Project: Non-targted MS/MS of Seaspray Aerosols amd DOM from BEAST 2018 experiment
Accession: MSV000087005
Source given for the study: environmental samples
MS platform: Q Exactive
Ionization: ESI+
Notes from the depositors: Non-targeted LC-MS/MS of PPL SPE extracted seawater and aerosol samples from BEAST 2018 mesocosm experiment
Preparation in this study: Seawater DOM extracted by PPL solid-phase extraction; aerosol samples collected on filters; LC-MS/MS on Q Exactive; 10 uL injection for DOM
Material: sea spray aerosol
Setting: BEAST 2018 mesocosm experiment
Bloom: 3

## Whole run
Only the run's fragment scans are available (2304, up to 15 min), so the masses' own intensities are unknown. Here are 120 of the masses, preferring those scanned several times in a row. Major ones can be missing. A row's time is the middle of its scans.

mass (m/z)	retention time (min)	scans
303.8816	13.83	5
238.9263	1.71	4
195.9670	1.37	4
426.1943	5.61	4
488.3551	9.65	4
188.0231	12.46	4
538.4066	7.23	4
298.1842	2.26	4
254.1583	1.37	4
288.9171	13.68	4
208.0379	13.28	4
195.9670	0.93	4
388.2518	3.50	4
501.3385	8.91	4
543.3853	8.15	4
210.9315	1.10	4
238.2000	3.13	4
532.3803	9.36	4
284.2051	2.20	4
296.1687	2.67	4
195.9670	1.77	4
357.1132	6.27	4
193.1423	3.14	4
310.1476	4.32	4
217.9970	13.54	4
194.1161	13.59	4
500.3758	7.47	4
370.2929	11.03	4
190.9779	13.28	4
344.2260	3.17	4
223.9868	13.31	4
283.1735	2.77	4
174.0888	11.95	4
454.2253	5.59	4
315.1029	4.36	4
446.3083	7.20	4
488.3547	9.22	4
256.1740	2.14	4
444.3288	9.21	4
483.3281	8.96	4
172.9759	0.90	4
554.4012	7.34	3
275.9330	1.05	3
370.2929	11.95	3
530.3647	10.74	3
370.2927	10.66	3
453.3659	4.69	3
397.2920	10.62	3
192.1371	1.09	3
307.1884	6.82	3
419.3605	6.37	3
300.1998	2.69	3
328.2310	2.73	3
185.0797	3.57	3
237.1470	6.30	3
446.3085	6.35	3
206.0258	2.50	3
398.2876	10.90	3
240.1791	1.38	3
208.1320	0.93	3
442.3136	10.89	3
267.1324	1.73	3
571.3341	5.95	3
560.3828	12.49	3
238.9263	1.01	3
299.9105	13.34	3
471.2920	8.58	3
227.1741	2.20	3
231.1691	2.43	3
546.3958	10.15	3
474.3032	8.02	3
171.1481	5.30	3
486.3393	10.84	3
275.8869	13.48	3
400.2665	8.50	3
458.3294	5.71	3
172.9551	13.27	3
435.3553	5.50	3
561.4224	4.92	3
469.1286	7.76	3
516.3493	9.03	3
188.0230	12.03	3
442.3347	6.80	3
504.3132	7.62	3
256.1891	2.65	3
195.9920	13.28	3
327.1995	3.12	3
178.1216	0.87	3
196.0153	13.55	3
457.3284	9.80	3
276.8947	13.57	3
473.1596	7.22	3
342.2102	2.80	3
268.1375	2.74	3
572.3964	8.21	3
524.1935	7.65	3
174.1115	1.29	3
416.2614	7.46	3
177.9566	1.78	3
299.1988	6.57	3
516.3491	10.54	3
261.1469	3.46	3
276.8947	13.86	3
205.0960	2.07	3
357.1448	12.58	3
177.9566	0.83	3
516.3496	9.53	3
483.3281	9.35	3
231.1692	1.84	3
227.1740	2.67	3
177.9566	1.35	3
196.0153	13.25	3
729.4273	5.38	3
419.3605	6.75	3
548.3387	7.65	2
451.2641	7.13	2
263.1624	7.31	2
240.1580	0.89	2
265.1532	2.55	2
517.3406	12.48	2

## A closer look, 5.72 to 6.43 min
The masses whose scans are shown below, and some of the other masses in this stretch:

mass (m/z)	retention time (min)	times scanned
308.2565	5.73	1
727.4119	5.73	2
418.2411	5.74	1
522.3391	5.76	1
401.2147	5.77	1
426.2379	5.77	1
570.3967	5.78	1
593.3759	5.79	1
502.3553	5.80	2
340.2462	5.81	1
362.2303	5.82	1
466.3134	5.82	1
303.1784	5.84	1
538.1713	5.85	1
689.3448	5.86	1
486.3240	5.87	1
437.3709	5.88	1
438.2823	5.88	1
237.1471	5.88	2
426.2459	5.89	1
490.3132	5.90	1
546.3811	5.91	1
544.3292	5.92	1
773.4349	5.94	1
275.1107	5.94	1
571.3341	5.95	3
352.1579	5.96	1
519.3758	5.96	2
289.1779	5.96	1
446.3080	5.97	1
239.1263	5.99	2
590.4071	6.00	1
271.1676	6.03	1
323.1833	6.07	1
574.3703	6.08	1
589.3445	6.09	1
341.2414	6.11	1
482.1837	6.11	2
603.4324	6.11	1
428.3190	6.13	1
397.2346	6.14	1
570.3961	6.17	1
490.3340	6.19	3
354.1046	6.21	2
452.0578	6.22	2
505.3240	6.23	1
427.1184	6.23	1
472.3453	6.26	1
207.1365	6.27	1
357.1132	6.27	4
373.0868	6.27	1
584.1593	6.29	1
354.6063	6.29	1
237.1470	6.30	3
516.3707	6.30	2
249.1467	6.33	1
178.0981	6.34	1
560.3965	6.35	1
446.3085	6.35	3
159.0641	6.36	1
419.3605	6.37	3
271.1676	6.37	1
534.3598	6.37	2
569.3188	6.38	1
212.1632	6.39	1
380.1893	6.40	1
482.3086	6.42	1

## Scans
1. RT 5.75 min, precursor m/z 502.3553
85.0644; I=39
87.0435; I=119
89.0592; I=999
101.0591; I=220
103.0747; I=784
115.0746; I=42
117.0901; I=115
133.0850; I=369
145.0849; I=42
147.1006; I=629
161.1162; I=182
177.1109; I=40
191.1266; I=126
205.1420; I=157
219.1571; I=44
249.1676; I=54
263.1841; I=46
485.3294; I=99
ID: C23H52NO10+; most likely C23H48O10 as [M+NH4]+. No structure assigned. (p = 0.93). Class: Organooxygen compounds.
Assigned peaks:
87.0435 = C4H7O2+
89.0592 = C4H9O2+
101.0591 = C5H9O2+
103.0747 = C5H11O2+
115.0746 = C6H11O2+
117.0901 = C6H13O2+
133.0850 = C6H13O3+
145.0849 = C7H13O3+
147.1006 = C7H15O3+
161.1162 = C8H17O3+
177.1109 = C8H17O4+
191.1266 = C9H19O4+
205.1420 = C10H21O4+
219.1571 = C11H23O4+
249.1676 = C12H25O5+
263.1841 = C13H27O5+
485.3294 = C23H49O10+
Ranked candidates for C23H48O10 [M+NH4]+:
CCCCOCCOCCOCCOCCOCCOCCOCCOCCOCCOC: 0.20
none of these: 0.80

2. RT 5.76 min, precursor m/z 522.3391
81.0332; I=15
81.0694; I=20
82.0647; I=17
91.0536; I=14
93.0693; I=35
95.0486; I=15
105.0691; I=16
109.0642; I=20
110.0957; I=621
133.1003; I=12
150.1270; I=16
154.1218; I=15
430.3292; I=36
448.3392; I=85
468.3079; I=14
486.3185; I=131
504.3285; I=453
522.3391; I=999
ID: Ion formula C29H48NO7+; adduct and structure open. (p = 1.00).
Assigned peaks:
93.0693 = C7H9+
110.0957 = C7H12N+
430.3292 = C27H44NO3+
448.3392 = C27H46NO4+
486.3185 = C29H44NO5+
504.3285 = C29H46NO6+
522.3391 = precursor

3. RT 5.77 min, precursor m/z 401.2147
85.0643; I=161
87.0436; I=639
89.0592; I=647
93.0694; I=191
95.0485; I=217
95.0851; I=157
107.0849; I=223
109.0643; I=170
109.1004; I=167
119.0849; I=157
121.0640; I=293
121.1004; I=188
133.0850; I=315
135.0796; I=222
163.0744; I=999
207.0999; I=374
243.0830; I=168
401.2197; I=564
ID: Tentative formulas, best first: C20H33O8+ 0.86. Assuming C20H33O8+: fragments: 207.0999 C12H15O3+, 163.0744 C10H11O2+, 135.0796 C9H11O+, 133.0850 C6H13O3+, 121.1004 C9H13+, 121.0640 C8H9O+, 119.0849 C9H11+, 109.1004 C8H13+, 109.0643 C7H9O+, 107.0849 C8H11+, 95.0851 C7H11+, 95.0485 C6H7O+, 93.0694 C7H9+, 89.0592 C4H9O2+, 87.0436 C4H7O2+, 85.0643 C5H9O+. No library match.

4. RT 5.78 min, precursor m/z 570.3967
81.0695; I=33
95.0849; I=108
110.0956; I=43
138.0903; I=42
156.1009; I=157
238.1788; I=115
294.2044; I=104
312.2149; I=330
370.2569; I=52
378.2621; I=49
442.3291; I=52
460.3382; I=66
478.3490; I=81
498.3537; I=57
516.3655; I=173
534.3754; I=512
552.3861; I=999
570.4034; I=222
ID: C31H56NO8+; most likely C31H55NO8 as [M+H]+. No structure assigned. (p = 0.92).
Assigned peaks:
95.0849 = C7H11+
110.0956 = C7H12N+
138.0903 = C8H12NO+
156.1009 = C8H14NO2+
238.1788 = C14H24NO2+
294.2044 = C17H28NO3+
312.2149 = C17H30NO4+
370.2569 = C20H36NO5+
378.2621 = C22H36NO4+
442.3291 = C28H44NO3+
460.3382 = C28H46NO4+
478.3490 = C28H48NO5+
498.3537 = C31H48NO4+
516.3655 = C31H50NO5+
534.3754 = C31H52NO6+
552.3861 = C31H54NO7+

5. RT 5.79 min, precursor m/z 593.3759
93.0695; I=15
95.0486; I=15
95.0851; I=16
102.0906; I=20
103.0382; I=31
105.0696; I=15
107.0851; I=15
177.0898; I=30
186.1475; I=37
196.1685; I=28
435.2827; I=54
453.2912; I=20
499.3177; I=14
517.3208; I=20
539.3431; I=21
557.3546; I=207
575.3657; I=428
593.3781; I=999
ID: Formula only (level 4): ion C32H53N2O8+; adduct uncertain.
Assigned peaks:
102.0906 = C5H12NO+
103.0382 = C4H7O3+
177.0898 = C11H13O2+
186.1475 = C10H20NO2+
196.1685 = C12H22NO+
435.2827 = C24H39N2O5+
539.3431 = C32H47N2O5+
557.3546 = C32H49N2O6+
575.3657 = C32H51N2O7+
593.3781 = precursor

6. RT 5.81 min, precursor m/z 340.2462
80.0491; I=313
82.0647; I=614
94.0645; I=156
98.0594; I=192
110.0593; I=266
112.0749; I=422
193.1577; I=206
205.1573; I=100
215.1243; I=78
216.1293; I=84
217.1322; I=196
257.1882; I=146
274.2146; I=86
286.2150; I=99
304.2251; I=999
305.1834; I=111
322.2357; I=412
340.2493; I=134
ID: C19H34NO4+; most likely C19H33NO4 as [M+H]+. No structure assigned. (p = 0.86).
Assigned peaks:
80.0491 = C5H6N+
82.0647 = C5H8N+
94.0645 = C6H8N+
98.0594 = C5H8NO+
110.0593 = C6H8NO+
112.0749 = C6H10NO+
193.1577 = C13H21O+
205.1573 = C14H21O+
257.1882 = C18H25O+
274.2146 = C18H28NO+
286.2150 = C19H28NO+
304.2251 = C19H30NO2+
322.2357 = C19H32NO3+
340.2493 = precursor

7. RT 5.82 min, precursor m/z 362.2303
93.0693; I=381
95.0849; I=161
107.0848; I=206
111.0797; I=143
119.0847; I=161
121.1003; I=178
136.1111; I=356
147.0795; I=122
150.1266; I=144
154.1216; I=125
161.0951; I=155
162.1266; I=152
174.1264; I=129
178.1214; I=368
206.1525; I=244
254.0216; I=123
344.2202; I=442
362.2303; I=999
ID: C21H32NO4+; most likely C21H31NO4 as [M+H]+. No structure assigned. (p = 0.83).
Assigned peaks:
93.0693 = C7H9+
95.0849 = C7H11+
107.0848 = C8H11+
111.0797 = C7H11O+
119.0847 = C9H11+
121.1003 = C9H13+
136.1111 = C9H14N+
147.0795 = C10H11O+
150.1266 = C10H16N+
154.1216 = C9H16NO+
161.0951 = C11H13O+
162.1266 = C11H16N+
174.1264 = C12H16N+
178.1214 = C11H16NO+
206.1525 = C13H20NO+
344.2202 = C21H30NO3+
362.2303 = precursor

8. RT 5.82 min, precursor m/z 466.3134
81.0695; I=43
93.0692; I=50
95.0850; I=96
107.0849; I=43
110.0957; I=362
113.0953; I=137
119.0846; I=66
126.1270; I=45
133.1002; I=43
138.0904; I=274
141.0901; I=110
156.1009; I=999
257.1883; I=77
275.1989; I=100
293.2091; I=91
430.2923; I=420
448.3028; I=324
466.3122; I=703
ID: Ion formula C26H44NO6+; adduct and structure open. (p = 0.98).
Assigned peaks:
81.0695 = C6H9+
93.0692 = C7H9+
95.0850 = C7H11+
107.0849 = C8H11+
110.0957 = C7H12N+
113.0953 = C7H13O+
119.0846 = C9H11+
126.1270 = C8H16N+
133.1002 = C10H13+
138.0904 = C8H12NO+
141.0901 = C8H13O2+
156.1009 = C8H14NO2+
257.1883 = C18H25O+
275.1989 = C18H27O2+
293.2091 = C18H29O3+
430.2923 = C26H40NO4+
448.3028 = C26H42NO5+
466.3122 = precursor

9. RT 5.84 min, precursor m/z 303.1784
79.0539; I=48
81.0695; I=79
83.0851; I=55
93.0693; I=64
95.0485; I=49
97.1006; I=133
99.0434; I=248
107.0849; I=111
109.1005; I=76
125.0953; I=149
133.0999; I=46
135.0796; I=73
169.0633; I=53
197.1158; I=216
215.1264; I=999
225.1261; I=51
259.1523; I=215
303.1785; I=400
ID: C15H27O6+; most likely C15H26O6 as [M+H]+. No structure assigned. (p = 0.88).
Assigned peaks:
79.0539 = C6H7+
81.0695 = C6H9+
83.0851 = C6H11+
93.0693 = C7H9+
95.0485 = C6H7O+
97.1006 = C7H13+
99.0434 = C5H7O2+
107.0849 = C8H11+
109.1005 = C8H13+
125.0953 = C8H13O+
133.0999 = C10H13+
135.0796 = C9H11O+
197.1158 = C11H17O3+
215.1264 = C11H19O4+
259.1523 = C13H23O5+
303.1785 = precursor
Ranked candidates for C15H26O6 [M+H]+:
O=C1CCCCCCCC(=O)OCCOCCOCCO1 (in silico): 0.17
none of these: 0.83

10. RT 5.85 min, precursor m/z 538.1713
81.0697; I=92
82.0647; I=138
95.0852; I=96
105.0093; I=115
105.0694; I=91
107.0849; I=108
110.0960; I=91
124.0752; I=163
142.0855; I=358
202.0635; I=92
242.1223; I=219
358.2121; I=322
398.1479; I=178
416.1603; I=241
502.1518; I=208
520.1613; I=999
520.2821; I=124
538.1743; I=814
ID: Neutral losses: H2O to 520.1613, 2 H2O to 502.1518. Small ions: 142.0855 C7H12NO2+, 124.0752 C7H10NO+, 110.0960 C7H12N+, 107.0849 C8H11+, 105.0694 C8H9+, 95.0852 C7H11+, 82.0647 C5H8N+, 81.0697 C6H9+. Tentative formulas, best first: C25H34NO8P2+ 0.34. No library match.

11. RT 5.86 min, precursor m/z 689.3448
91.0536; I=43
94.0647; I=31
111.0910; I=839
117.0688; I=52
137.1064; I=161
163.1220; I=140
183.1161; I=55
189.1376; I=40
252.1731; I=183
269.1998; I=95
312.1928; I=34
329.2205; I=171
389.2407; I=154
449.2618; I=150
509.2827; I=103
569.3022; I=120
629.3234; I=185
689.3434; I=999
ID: Neutral losses: C2H4O2 to 629.3234, C6H12O6 to 509.2827. Tentative formulas, best first: C32H53N2O14+ 0.51. Assuming C32H53N2O14+: peaks explained: 629.3234 C30H49N2O12+, 569.3022 C28H45N2O10+, 509.2827 C26H41N2O8+, 449.2618 C24H37N2O6+, 389.2407 C22H33N2O4+, 329.2205 C20H29N2O2+, 312.1928 C20H26NO2+, 269.1998 C18H25N2+, 252.1731 C18H22N+, 189.1376 C12H17N2+, 183.1161 C14H15+, 163.1220 C10H15N2+, 137.1064 C8H13N2+, 117.0688 C9H9+, 111.0910 C6H11N2+, 91.0536 C7H7+. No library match.

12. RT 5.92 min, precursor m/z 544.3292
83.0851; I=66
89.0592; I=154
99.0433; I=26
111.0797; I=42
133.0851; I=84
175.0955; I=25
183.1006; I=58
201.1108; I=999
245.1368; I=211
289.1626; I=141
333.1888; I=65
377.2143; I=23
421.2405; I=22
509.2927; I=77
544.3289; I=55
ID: [M+NH4]+ of C24H46O12; best candidate, uncertain: O=C(CCCCCCC(=O)OCCOCCOCCOCCO)OCCOCCOCCOCCO. (p = 0.62). Class: Fatty Acyls.
Assigned peaks:
83.0851 = C6H11+
89.0592 = C4H9O2+
111.0797 = C7H11O+
133.0851 = C6H13O3+
183.1006 = C10H15O3+
201.1108 = C10H17O4+
245.1368 = C12H21O5+
289.1626 = C14H25O6+
509.2927 = C24H45O11+
544.3289 = precursor
Ranked candidates for C24H46O12 [M+NH4]+:
O=C(CCCCCCC(=O)OCCOCCOCCOCCO)OCCOCCOCCOCCO: 0.62
none of these: 0.38

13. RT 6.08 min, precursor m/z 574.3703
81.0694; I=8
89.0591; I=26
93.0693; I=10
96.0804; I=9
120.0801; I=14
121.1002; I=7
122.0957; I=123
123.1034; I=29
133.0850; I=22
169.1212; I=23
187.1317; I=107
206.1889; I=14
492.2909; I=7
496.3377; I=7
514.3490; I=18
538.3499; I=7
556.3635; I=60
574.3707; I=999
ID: Tentative composition C33H52NO7+. This ion alone may not settle the call. (p = 0.57).
Assigned peaks:
81.0694 = C6H9+
93.0693 = C7H9+
96.0804 = C6H10N+
120.0801 = C8H10N+
121.1002 = C9H13+
122.0957 = C8H12N+
169.1212 = C10H17O2+
187.1317 = C10H19O3+
206.1889 = C14H24N+
492.2909 = C27H42NO7+
496.3377 = C31H46NO4+
514.3490 = C31H48NO5+
538.3499 = C33H48NO5+
574.3707 = precursor

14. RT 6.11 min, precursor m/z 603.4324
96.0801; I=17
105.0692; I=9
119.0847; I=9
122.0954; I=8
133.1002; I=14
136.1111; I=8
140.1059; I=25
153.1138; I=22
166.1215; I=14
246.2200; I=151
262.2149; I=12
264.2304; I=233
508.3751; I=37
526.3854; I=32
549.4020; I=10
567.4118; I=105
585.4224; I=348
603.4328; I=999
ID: Ion formula C35H59N2O6+; adduct and structure open. (p = 0.98).
Assigned peaks:
96.0801 = C6H10N+
133.1002 = C10H13+
140.1059 = C8H14NO+
166.1215 = C10H16NO+
246.2200 = C17H28N+
264.2304 = C17H30NO+
508.3751 = C33H50NO3+
526.3854 = C33H52NO4+
567.4118 = C35H55N2O4+
585.4224 = C35H57N2O5+
603.4328 = precursor

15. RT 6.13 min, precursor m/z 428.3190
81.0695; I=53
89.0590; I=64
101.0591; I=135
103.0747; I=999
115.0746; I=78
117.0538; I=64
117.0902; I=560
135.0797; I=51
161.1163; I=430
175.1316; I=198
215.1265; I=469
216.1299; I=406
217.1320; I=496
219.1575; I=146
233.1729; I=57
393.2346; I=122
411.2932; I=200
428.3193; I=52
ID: C20H46NO8+; most likely C20H42O8 as [M+NH4]+. No structure assigned. (p = 0.92). Class: Glycerolipids.
Assigned peaks:
81.0695 = C6H9+
89.0590 = C4H9O2+
101.0591 = C5H9O2+
103.0747 = C5H11O2+
115.0746 = C6H11O2+
117.0538 = C5H9O3+
117.0902 = C6H13O2+
135.0797 = C9H11O+
161.1163 = C8H17O3+
175.1316 = C9H19O3+
215.1265 = C11H19O4+
219.1575 = C11H23O4+
233.1729 = C12H25O4+
411.2932 = C20H43O8+
428.3193 = precursor

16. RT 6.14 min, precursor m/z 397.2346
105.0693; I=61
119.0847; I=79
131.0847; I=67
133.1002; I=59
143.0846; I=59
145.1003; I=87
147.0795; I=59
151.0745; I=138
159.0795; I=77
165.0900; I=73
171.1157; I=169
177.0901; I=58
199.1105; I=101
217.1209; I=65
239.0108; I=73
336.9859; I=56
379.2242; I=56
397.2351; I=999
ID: Ion formula C25H33O4+; adduct and structure open. (p = 1.00). Class: Prenol lipids.
Assigned peaks:
105.0693 = C8H9+
119.0847 = C9H11+
131.0847 = C10H11+
133.1002 = C10H13+
143.0846 = C11H11+
145.1003 = C11H13+
147.0795 = C10H11O+
151.0745 = C9H11O2+
159.0795 = C11H11O+
165.0900 = C10H13O2+
171.1157 = C13H15+
177.0901 = C11H13O2+
199.1105 = C14H15O+
217.1209 = C14H17O2+
379.2242 = C25H31O3+
397.2351 = precursor

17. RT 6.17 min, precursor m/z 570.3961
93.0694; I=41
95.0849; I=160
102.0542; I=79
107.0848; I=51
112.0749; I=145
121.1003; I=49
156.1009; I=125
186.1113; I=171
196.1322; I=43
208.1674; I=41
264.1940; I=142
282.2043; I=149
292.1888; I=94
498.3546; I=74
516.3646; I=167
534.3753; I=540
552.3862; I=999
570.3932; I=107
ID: C31H56NO8+; most likely C31H55NO8 as [M+H]+. No structure assigned. (p = 0.82).
Assigned peaks:
93.0694 = C7H9+
95.0849 = C7H11+
102.0542 = C4H8NO2+
107.0848 = C8H11+
112.0749 = C6H10NO+
121.1003 = C9H13+
156.1009 = C8H14NO2+
186.1113 = C9H16NO3+
196.1322 = C11H18NO2+
208.1674 = C13H22NO+
264.1940 = C16H26NO2+
282.2043 = C16H28NO3+
292.1888 = C17H26NO3+
498.3546 = C31H48NO4+
516.3646 = C31H50NO5+
534.3753 = C31H52NO6+
552.3862 = C31H54NO7+
570.3932 = precursor

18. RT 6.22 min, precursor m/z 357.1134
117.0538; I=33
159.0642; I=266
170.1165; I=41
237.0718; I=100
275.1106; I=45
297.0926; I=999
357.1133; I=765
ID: C14H22NaO9+; most likely C14H22O9 as [M+Na]+. No structure assigned. (p = 1.00).
Assigned peaks:
159.0642 = C7H11O4+
237.0718 = C10H14NaO5+
275.1106 = C12H19O7+
297.0926 = C12H18NaO7+
357.1133 = precursor
Ranked candidates for C14H22O9 [M+Na]+:
[2-acetyloxy-3-(2,3-diacetyloxypropoxy)propyl] acetate, CC(=O)OCC(COCC(COC(C)=O)OC(C)=O)OC(C)=O: 0.43
CC(=O)OCC(COC(C)=O)OCC(COC(C)=O)OC(C)=O: 0.13
CC(=O)OCC(COC(C)=O)OC(COC(C)=O)COC(C)=O: 0.09
none of these: 0.35

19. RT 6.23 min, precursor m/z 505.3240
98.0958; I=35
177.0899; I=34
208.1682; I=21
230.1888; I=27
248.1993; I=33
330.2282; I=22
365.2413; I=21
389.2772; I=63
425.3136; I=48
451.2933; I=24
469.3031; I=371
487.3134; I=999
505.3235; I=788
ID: Ion formula C28H45N2O6+; adduct and structure open. (p = 0.97).
Assigned peaks:
389.2772 = C23H37N2O3+
425.3136 = C27H41N2O2+
469.3031 = C28H41N2O4+
487.3134 = C28H43N2O5+
505.3235 = precursor

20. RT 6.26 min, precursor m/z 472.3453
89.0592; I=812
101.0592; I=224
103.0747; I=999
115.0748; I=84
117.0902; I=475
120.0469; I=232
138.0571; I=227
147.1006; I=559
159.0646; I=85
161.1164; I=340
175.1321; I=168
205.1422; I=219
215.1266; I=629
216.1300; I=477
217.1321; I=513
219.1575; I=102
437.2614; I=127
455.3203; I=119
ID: C22H50NO9+; most likely C22H46O9 as [M+NH4]+. No structure assigned. (p = 0.94). Class: Organooxygen compounds.
Assigned peaks:
89.0592 = C4H9O2+
101.0592 = C5H9O2+
103.0747 = C5H11O2+
115.0748 = C6H11O2+
117.0902 = C6H13O2+
147.1006 = C7H15O3+
159.0646 = C7H11O4+
161.1164 = C8H17O3+
175.1321 = C9H19O3+
205.1422 = C10H21O4+
215.1266 = C11H19O4+
219.1575 = C11H23O4+

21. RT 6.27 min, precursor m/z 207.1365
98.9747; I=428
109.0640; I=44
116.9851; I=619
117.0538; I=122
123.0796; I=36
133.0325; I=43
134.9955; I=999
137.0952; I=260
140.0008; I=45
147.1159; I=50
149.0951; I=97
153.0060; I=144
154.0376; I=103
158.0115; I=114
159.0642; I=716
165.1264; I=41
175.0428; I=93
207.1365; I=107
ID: Tentative composition C13H19O2+. Some main peaks are unassigned, so the spectrum may be mixed.

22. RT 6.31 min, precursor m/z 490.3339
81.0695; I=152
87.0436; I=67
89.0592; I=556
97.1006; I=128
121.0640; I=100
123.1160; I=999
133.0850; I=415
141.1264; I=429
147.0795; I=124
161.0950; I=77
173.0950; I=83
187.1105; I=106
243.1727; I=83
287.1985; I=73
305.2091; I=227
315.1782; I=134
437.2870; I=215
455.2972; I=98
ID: C25H48NO8+; most likely C25H44O8 as [M+NH4]+. No structure assigned. (p = 0.99).
Assigned peaks:
81.0695 = C6H9+
87.0436 = C4H7O2+
89.0592 = C4H9O2+
97.1006 = C7H13+
121.0640 = C8H9O+
123.1160 = C9H15+
133.0850 = C6H13O3+
141.1264 = C9H17O+
147.0795 = C10H11O+
161.0950 = C11H13O+
173.0950 = C12H13O+
187.1105 = C13H15O+
243.1727 = C17H23O+
315.1782 = C16H27O6+
437.2870 = C25H41O6+
455.2972 = C25H43O7+

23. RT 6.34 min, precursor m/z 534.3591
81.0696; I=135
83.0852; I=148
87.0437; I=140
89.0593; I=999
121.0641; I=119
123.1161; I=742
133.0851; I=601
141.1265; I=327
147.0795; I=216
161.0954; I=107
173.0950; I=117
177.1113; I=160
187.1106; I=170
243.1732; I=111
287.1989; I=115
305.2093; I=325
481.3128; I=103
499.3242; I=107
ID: C27H52NO9+; most likely C27H48O9 as [M+NH4]+. No structure assigned. (p = 0.97).
Assigned peaks:
81.0696 = C6H9+
83.0852 = C6H11+
87.0437 = C4H7O2+
89.0593 = C4H9O2+
121.0641 = C8H9O+
123.1161 = C9H15+
133.0851 = C6H13O3+
141.1265 = C9H17O+
147.0795 = C10H11O+
161.0954 = C11H13O+
173.0950 = C12H13O+
177.1113 = C8H17O4+
187.1106 = C13H15O+
243.1732 = C17H23O+
287.1989 = C19H27O2+
481.3128 = C27H45O7+
499.3242 = C27H47O8+

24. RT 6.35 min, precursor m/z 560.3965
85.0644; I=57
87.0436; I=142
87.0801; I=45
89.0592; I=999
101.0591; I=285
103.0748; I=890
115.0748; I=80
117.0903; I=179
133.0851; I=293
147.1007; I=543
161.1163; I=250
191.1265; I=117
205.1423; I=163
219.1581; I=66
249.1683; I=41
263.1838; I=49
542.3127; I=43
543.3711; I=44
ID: C26H58NO11+; most likely C26H54O11 as [M+NH4]+. No structure assigned. (p = 0.96). Class: Organooxygen compounds.
Assigned peaks:
85.0644 = C5H9O+
87.0436 = C4H7O2+
87.0801 = C5H11O+
89.0592 = C4H9O2+
101.0591 = C5H9O2+
103.0748 = C5H11O2+
115.0748 = C6H11O2+
117.0903 = C6H13O2+
133.0851 = C6H13O3+
147.1007 = C7H15O3+
161.1163 = C8H17O3+
191.1265 = C9H19O4+
205.1423 = C10H21O4+
219.1581 = C11H23O4+
249.1683 = C12H25O5+
263.1838 = C13H27O5+
543.3711 = C26H55O11+

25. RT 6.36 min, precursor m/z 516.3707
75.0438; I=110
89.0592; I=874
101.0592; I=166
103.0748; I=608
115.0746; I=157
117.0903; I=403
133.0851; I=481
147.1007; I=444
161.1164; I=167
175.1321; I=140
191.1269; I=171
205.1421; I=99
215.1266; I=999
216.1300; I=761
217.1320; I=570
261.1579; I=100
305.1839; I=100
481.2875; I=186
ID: C24H54NO10+; most likely C24H50O10 as [M+NH4]+. No structure assigned. (p = 0.89). Class: Organooxygen compounds.
Assigned peaks:
75.0438 = C3H7O2+
89.0592 = C4H9O2+
101.0592 = C5H9O2+
103.0748 = C5H11O2+
115.0746 = C6H11O2+
117.0903 = C6H13O2+
133.0851 = C6H13O3+
147.1007 = C7H15O3+
161.1164 = C8H17O3+
175.1321 = C9H19O3+
191.1269 = C9H19O4+
205.1421 = C10H21O4+
215.1266 = C11H19O4+

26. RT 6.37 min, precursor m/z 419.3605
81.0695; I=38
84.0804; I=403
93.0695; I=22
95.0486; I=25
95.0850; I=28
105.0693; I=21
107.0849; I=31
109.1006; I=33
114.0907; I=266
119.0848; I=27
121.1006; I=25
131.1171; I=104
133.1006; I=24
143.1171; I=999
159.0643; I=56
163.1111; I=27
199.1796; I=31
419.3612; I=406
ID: C26H47N2O2+; most likely C26H46N2O2 as [M+H]+. No structure assigned. (p = 0.75).
Assigned peaks:
84.0804 = C5H10N+
114.0907 = C6H12NO+
131.1171 = C6H15N2O+
143.1171 = C7H15N2O+
419.3612 = precursor

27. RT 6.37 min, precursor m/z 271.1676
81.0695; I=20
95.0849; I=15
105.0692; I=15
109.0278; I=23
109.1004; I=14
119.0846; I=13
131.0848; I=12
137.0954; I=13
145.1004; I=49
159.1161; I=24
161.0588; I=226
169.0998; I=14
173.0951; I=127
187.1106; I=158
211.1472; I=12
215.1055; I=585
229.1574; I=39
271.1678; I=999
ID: Ion formula C18H23O2+; adduct and structure open. (p = 1.00).
Assigned peaks:
145.1004 = C11H13+
159.1161 = C12H15+
161.0588 = C10H9O2+
173.0951 = C12H13O+
187.1106 = C13H15O+
215.1055 = C14H15O2+
229.1574 = C16H21O+
271.1678 = precursor

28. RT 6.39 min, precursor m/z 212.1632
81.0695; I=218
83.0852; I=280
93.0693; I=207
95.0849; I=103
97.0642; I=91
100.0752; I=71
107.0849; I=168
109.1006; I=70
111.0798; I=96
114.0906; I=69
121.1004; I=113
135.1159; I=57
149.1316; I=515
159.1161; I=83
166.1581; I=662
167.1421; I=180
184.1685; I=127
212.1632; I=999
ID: Ion formula C12H22NO2+; adduct and structure open. (p = 1.00).
Assigned peaks:
81.0695 = C6H9+
83.0852 = C6H11+
93.0693 = C7H9+
95.0849 = C7H11+
97.0642 = C6H9O+
100.0752 = C5H10NO+
107.0849 = C8H11+
109.1006 = C8H13+
111.0798 = C7H11O+
114.0906 = C6H12NO+
121.1004 = C9H13+
135.1159 = C10H15+
149.1316 = C11H17+
159.1161 = C12H15+
166.1581 = C11H20N+
167.1421 = C11H19O+
184.1685 = C11H22NO+
212.1632 = precursor

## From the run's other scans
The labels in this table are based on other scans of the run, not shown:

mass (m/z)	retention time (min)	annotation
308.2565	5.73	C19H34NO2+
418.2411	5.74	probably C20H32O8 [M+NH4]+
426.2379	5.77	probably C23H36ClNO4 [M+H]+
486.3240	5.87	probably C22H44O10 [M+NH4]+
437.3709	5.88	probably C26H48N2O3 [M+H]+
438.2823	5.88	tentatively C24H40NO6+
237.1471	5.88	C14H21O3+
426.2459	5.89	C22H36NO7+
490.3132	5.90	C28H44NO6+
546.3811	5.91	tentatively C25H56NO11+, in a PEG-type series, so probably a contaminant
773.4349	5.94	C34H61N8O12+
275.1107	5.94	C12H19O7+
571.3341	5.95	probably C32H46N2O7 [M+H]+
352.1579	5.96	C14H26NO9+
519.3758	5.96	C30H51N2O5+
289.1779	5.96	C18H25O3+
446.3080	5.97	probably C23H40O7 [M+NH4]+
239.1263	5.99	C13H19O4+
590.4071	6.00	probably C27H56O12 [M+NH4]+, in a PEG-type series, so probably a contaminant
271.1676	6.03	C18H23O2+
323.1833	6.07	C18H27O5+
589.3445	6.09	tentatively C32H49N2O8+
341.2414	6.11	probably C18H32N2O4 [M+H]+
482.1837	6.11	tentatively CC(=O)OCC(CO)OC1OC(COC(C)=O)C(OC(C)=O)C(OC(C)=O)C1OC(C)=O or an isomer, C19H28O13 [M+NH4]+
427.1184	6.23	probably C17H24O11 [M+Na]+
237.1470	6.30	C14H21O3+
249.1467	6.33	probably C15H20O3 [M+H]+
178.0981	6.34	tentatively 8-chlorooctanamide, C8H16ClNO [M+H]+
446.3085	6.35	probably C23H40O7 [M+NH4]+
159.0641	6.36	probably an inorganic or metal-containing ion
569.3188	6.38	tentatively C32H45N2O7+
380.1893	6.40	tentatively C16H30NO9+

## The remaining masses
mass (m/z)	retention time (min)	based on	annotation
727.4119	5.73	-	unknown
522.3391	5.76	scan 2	C29H48NO7+
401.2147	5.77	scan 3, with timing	probably [M+H]+ of the molecule that gives 418.2411 (C20H32O8)
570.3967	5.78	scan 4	probably C31H55NO8 [M+H]+
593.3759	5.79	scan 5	C32H53N2O8+
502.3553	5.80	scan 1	probably C23H48O10 [M+NH4]+, in a PEG-type series, so probably a contaminant
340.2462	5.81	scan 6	probably C19H33NO4 [M+H]+
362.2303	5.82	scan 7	probably C21H31NO4 [M+H]+
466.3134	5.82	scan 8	C26H44NO6+
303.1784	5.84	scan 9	probably C15H26O6 [M+H]+
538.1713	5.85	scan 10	unknown
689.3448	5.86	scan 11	unknown
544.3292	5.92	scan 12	tentatively O=C(CCCCCCC(=O)OCCOCCOCCOCCO)OCCOCCOCCOCCO, C24H46O12 [M+NH4]+, usually a lab contaminant
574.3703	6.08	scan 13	tentatively C33H52NO7+
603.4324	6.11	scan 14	C35H59N2O6+
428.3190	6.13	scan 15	probably C20H42O8 [M+NH4]+
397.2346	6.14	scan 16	C25H33O4+
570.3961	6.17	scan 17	probably C31H55NO8 [M+H]+
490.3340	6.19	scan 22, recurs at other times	probably C25H44O8 [M+NH4]+ (perhaps background, or a peak's tail)
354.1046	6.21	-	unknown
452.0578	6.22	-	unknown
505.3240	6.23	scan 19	C28H45N2O6+
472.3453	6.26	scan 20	probably C22H46O9 [M+NH4]+
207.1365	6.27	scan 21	tentatively C13H19O2+ (the spectrum may be mixed)
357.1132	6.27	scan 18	probably C14H22O9 [M+Na]+
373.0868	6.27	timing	probably [M+K]+ of the molecule that gives 357.1132 (C14H22O9)
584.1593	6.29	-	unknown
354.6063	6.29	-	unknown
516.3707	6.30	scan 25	probably C24H50O10 [M+NH4]+
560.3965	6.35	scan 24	probably C26H54O11 [M+NH4]+
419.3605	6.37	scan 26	probably C26H46N2O2 [M+H]+
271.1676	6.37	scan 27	C18H23O2+
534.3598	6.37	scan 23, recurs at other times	probably C27H48O9 [M+NH4]+ (perhaps background, or a peak's tail)
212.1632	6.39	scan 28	C12H22NO2+
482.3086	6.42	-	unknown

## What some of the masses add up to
- At 5.74 min, 2 masses probably come from one molecule, C20H32O8: 418.2411 [M+NH4]+ and 401.2147 [M+H]+.
- At 6.27 min, 2 masses probably come from one molecule, C14H22O9: 357.1132 [M+Na]+ and 373.0868 [M+K]+.